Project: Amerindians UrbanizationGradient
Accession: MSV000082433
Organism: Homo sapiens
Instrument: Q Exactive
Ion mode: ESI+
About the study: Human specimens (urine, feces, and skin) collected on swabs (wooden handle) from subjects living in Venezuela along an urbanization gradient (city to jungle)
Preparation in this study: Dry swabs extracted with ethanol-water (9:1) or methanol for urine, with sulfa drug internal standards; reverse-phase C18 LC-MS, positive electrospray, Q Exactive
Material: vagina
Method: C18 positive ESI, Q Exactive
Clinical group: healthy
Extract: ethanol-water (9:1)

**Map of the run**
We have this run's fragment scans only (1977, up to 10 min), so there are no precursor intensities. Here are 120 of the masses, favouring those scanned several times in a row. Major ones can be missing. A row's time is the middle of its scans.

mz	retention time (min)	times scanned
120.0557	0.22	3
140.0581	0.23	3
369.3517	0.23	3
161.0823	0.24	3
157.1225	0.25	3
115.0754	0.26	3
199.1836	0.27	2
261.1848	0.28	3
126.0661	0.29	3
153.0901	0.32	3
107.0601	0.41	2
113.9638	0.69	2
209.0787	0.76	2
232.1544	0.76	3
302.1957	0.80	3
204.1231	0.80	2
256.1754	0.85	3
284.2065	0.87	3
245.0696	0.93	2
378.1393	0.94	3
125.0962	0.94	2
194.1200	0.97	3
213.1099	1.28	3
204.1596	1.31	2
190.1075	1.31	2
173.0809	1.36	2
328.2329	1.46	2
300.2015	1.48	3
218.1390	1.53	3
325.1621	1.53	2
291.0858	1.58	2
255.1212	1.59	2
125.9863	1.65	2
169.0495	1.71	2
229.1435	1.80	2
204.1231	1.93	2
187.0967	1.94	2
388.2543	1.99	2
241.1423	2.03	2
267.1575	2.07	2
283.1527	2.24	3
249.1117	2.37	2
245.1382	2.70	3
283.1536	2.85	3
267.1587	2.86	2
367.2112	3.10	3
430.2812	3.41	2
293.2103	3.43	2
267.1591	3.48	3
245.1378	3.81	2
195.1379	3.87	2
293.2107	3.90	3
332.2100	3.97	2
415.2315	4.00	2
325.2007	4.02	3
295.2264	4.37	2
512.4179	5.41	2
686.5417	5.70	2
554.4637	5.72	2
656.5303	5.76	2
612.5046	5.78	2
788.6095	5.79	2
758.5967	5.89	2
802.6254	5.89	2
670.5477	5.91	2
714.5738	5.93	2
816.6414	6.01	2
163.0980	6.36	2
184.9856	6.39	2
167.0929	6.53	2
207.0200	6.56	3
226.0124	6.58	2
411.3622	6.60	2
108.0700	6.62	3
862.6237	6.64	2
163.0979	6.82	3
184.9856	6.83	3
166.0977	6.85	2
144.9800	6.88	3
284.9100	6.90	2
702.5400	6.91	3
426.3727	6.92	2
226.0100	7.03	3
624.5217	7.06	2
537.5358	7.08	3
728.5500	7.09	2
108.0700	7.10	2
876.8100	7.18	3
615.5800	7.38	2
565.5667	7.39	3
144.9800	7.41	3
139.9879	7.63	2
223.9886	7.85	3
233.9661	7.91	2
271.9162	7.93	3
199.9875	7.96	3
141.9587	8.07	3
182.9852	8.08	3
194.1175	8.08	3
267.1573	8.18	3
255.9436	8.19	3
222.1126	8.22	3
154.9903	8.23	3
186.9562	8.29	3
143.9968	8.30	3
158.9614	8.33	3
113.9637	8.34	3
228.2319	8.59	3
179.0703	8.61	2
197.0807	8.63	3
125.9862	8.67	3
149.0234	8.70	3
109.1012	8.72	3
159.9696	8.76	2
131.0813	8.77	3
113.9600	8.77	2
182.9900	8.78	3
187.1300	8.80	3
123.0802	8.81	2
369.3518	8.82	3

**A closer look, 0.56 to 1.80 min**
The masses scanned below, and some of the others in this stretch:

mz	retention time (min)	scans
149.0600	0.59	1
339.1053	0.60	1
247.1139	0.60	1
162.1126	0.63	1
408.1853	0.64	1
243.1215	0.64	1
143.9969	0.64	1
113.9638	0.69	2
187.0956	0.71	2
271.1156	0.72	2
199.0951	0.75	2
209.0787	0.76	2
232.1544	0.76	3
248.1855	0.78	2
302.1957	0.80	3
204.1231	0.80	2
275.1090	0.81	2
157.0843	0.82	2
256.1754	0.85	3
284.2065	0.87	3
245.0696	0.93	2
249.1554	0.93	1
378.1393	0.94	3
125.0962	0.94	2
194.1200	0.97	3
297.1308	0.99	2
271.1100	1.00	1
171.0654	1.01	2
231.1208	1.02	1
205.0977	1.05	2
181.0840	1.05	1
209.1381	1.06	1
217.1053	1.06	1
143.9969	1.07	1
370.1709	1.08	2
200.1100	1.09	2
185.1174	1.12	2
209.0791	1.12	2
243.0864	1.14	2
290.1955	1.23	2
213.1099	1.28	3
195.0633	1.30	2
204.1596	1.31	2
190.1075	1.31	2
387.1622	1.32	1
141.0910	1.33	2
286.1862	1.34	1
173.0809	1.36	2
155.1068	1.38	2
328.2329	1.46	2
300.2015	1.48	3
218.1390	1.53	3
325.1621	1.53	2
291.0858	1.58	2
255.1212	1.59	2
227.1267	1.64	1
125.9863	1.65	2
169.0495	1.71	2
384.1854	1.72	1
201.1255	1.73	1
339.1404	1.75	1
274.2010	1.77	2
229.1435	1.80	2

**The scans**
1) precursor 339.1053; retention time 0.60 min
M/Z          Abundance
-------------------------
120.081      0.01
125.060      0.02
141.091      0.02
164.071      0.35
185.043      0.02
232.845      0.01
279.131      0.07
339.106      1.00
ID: Ion formula probably C14H20NaO8+. This scan alone may not settle the call.

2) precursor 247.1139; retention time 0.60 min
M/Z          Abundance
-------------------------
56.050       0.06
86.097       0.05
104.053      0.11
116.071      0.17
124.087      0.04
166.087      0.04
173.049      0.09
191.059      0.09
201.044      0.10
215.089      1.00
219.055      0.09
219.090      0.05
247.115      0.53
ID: Not annotated.

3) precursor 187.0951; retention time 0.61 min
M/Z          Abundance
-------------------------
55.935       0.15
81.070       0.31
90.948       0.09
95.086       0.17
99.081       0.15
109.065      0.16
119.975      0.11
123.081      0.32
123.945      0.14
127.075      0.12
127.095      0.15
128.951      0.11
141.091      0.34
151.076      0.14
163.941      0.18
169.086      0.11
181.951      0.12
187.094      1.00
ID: Low-mass fragments fit 123.081 C8H11O+, 109.065 C7H9O+, 99.081 C6H11O+, 95.086 C7H11+, 81.070 C6H9+.

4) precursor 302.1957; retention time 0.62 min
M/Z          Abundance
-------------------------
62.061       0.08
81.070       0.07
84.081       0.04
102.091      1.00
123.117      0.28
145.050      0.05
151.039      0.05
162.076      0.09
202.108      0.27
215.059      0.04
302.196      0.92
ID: [M+H]+ of C15H27NO5; a weak lead is CC1(C)CC(OC(=O)CCC(=O)O)CC(C)(C)N1CCO or something close to it.

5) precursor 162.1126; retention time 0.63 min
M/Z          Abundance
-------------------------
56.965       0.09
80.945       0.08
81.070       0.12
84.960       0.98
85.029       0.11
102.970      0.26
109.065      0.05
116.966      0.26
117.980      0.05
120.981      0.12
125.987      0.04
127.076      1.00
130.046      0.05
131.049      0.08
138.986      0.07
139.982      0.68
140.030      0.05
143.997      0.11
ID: Likely formula C7H12O3 ([M+NH4]+, ion C7H16NO3+). Much of the strong signal is not assigned to this ion.

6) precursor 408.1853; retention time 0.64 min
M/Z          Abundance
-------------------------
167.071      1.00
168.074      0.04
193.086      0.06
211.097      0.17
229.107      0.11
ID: [M+NH4]+ of C17H26O10; a weak lead is COc1cc(CC(O)CO)cc(OC)c1OC1OC(CO)C(O)C(O)C1O or something close to it.

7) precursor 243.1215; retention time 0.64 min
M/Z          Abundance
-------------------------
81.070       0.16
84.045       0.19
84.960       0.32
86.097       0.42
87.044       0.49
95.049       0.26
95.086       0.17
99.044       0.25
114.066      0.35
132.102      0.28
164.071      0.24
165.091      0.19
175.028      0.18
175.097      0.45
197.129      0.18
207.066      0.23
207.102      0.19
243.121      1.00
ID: Low-mass fragments fit 132.102 C6H14NO2+, 95.049 C6H7O+, 87.044 C4H7O2+, 86.097 C5H12N+, 84.045 C4H6NO+.

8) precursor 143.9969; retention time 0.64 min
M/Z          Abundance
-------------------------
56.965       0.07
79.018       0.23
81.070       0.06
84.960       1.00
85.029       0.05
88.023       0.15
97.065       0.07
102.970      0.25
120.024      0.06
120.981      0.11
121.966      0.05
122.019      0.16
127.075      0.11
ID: Low-mass fragments fit 79.018 C5H3O+.

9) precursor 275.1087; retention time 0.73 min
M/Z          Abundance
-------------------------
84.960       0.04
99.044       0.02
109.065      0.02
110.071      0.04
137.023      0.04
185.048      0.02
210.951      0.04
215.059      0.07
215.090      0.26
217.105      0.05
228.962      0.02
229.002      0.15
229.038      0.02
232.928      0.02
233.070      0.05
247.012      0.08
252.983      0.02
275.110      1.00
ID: Low-mass fragments fit 110.071 C5H8N3+, 109.065 C7H9O+, 99.044 C5H7O2+.

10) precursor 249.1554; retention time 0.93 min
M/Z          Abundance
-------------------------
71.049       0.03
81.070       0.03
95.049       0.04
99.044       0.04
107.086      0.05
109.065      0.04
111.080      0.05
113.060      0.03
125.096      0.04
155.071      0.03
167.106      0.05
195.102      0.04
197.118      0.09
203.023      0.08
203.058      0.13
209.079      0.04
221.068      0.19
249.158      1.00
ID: No confident match or formula.

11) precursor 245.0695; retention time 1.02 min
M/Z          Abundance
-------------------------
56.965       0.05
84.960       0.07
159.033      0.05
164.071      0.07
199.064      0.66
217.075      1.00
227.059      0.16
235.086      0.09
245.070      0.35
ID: Likely metal adduct ion.

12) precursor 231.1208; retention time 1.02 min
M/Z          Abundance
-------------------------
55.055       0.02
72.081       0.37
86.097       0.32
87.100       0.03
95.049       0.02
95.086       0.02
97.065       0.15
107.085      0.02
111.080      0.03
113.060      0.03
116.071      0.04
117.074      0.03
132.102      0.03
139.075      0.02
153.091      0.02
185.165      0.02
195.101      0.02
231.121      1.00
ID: Low-mass fragments fit 86.097 C5H12N+, 72.081 C4H10N+, 55.055 C4H7+.

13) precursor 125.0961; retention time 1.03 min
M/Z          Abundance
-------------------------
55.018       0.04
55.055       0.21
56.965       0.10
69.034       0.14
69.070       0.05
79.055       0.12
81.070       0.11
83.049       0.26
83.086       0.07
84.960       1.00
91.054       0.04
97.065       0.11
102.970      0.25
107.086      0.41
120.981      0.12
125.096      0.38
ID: Ion formula probably C8H13O+. Possibly formed in the source.

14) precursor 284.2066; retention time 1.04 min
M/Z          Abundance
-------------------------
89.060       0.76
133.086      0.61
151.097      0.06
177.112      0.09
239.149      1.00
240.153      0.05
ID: [M+NH4]+ of C12H26O6; best candidate, uncertain: 3,6,9,12,15-Pentaoxaheptadecan-1-ol, CCOCCOCCOCCOCCOCCO.
Chance of each structure for C12H26O6 [M+NH4]+: 3,6,9,12,15-Pentaoxaheptadecan-1-ol, CCOCCOCCOCCOCCOCCO, p=55% | none of these, p=45%

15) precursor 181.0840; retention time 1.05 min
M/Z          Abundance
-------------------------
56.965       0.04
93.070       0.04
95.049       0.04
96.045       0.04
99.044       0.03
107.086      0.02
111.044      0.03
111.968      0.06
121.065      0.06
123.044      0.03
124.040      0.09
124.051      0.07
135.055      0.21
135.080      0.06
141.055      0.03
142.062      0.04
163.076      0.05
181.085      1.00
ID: Ion formula probably C8H14NaO3+. The call may need more than this one scan.

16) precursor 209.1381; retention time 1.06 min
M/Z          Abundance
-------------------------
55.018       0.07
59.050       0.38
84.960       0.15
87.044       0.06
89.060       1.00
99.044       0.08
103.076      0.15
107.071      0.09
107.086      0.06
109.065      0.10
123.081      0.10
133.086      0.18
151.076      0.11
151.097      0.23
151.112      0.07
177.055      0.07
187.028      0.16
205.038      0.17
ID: Likely formula C9H20O5 ([M+H]+, ion C9H21O5+).
Chance of each structure for C9H20O5 [M+H]+: COCCOCCOCCOCCO, p=47% | 1-[2-[2-(2-hydroxyethoxy)ethoxy]ethoxy]propan-1-ol, CCC(O)OCCOCCOCCO, p=3% | 3-[2-[2-(2-hydroxyethoxy)ethoxy]ethoxy]propan-1-ol, OCCCOCCOCCOCCO (in silico), p=3% | 2-[2-[1-(2-hydroxyethoxy)propan-2-yloxy]ethoxy]ethanol, CC(COCCO)OCCOCCO, p=3% | none of these, p=44%

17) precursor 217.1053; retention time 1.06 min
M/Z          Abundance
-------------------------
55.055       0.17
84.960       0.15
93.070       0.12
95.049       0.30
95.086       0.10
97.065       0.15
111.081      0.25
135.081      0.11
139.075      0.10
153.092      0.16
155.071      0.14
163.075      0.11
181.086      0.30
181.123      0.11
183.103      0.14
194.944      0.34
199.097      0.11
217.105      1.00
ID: Ion formula probably C13H14NO2+. The selected precursor is its M+1 isotope peak.

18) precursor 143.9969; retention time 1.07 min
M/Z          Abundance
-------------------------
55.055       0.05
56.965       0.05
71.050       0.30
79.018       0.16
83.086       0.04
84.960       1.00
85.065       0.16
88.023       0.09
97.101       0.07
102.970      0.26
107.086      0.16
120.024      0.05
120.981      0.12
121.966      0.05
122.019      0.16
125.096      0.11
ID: Probably not a sample metabolite as such: calcium adduct ion, CaC3H6NO3+.

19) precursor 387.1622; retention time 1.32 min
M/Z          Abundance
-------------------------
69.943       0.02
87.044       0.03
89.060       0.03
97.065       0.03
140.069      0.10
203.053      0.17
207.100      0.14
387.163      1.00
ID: Likely formula C16H28O9 ([M+Na]+, ion C16H28NaO9+).

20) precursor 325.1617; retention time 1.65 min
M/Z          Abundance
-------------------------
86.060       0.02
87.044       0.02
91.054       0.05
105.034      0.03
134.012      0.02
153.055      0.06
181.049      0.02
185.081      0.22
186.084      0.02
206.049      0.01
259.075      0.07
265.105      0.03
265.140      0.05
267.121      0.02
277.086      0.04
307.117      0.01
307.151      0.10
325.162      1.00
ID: Likely formula C15H26O6 ([M+Na]+, ion C15H26NaO6+). This scan alone may not settle the call.

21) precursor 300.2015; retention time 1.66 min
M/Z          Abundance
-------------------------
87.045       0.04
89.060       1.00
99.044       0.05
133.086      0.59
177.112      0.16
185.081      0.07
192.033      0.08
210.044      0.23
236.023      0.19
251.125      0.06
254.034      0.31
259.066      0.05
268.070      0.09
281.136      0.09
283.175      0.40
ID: [M+NH4]+ of C12H26O7, probably Hexaethylene glycol, OCCOCCOCCOCCOCCOCCO. Class: Organooxygen compounds.
Chance of each structure for C12H26O7 [M+NH4]+: Hexaethylene glycol, OCCOCCOCCOCCOCCOCCO, p=79% | none of these, p=21%

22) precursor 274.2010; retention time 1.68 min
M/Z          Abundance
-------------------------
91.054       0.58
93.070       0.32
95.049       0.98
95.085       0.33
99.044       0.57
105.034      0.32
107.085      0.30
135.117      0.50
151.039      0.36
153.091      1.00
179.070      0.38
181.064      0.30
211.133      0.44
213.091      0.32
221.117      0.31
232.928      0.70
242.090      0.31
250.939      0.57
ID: Composition C14H28NO4+; not identified further. This scan alone may not settle the call.

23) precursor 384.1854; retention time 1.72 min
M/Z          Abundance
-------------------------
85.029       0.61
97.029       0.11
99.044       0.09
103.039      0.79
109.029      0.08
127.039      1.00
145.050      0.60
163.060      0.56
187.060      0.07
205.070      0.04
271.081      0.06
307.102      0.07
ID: Likely formula C15H26O10 ([M+NH4]+, ion C15H30NO10+).
Chance of each structure for C15H26O10 [M+NH4]+: CC(C)OC1OC(COC(=O)CC(C)(O)CC(=O)O)C(O)C(O)C1O, p=22% | CC(C)OC1OC(CO)C(OC(=O)CC(C)(O)CC(=O)O)C(O)C1O, p=13% | none of these, p=65%

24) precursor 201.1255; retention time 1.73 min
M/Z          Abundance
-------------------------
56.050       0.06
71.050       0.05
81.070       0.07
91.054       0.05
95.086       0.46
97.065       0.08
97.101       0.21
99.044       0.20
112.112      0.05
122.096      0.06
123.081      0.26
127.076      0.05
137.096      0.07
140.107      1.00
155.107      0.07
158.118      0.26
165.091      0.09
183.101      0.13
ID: Low-mass fragments fit 158.118 C8H16NO2+, 123.081 C8H11O+, 97.101 C7H13+, 97.065 C6H9O+, 95.086 C7H11+.

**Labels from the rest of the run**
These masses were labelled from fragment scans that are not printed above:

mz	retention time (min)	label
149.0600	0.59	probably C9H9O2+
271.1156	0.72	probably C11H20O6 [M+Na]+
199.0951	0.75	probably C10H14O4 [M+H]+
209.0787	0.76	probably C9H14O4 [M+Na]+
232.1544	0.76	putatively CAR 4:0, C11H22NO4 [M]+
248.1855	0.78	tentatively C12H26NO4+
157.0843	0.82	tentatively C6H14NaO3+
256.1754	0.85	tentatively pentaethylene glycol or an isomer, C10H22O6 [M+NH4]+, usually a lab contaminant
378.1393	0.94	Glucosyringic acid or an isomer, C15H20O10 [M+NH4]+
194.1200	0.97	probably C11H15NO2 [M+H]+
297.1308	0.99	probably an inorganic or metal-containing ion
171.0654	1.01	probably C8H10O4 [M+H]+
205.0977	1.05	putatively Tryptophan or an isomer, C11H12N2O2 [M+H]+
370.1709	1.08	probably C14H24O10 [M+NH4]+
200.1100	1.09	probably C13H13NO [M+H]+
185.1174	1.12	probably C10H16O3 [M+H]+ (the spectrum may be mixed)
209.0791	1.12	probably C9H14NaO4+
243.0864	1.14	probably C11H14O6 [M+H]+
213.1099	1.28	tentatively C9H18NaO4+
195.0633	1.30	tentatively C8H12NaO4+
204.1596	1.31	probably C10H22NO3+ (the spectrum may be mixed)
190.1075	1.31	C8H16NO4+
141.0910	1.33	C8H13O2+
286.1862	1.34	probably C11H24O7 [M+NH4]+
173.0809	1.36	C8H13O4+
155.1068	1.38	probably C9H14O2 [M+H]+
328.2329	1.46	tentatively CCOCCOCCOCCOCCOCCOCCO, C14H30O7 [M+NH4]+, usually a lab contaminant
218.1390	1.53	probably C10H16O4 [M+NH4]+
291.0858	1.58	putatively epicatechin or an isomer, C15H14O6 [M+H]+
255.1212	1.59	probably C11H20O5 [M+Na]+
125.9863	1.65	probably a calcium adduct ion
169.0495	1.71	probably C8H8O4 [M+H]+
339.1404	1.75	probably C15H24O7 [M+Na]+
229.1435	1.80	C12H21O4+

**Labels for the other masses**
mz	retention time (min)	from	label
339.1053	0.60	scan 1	tentatively C14H20NaO8+
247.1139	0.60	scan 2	unknown
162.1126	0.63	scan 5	probably C7H12O3 [M+NH4]+ (the spectrum may be mixed)
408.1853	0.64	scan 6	tentatively COc1cc(CC(O)CO)cc(OC)c1OC1OC(CO)C(O)C(O)C1O or an isomer, C17H26O10 [M+NH4]+
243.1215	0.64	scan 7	unknown
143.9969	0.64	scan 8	unknown
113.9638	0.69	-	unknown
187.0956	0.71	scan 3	unknown
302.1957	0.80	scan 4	tentatively CC1(C)CC(OC(=O)CCC(=O)O)CC(C)(C)N1CCO or an isomer, C15H27NO5 [M+H]+, usually a lab contaminant
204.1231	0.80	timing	probably [M+NH4]+ of the molecule that gives 209.0787 (C9H14O4)
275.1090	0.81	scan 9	unknown
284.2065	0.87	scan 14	tentatively 3,6,9,12,15-Pentaoxaheptadecan-1-ol, C12H26O6 [M+NH4]+, usually a lab contaminant
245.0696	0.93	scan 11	probably a metal adduct ion
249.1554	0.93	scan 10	unknown
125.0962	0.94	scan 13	tentatively C8H13O+
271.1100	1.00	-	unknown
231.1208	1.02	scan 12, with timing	probably [M+Na]+ of the molecule that gives 209.1381 (C9H20O5)
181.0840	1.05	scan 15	tentatively C8H14NaO3+
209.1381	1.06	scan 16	probably C9H20O5 [M+H]+
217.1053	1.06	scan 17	perhaps an isotope peak of C13H14NO2+
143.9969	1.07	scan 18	probably a calcium adduct ion
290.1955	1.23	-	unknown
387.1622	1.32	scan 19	probably C16H28O9 [M+Na]+
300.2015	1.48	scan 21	likely Hexaethylene glycol, C12H26O7 [M+NH4]+, usually a lab contaminant
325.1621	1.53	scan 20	probably C15H26O6 [M+Na]+
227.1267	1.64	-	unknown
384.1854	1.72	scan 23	probably C15H26O10 [M+NH4]+
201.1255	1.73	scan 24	unknown
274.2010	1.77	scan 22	probably C14H28NO4+

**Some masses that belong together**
- At 0.76 min, 2 masses probably come from one molecule, C9H14O4: 209.0787 [M+Na]+ and 204.1231 [M+NH4]+.
- At 1.06 min, 2 masses probably come from one molecule, C9H20O5: 209.1381 [M+H]+ and 231.1208 [M+Na]+.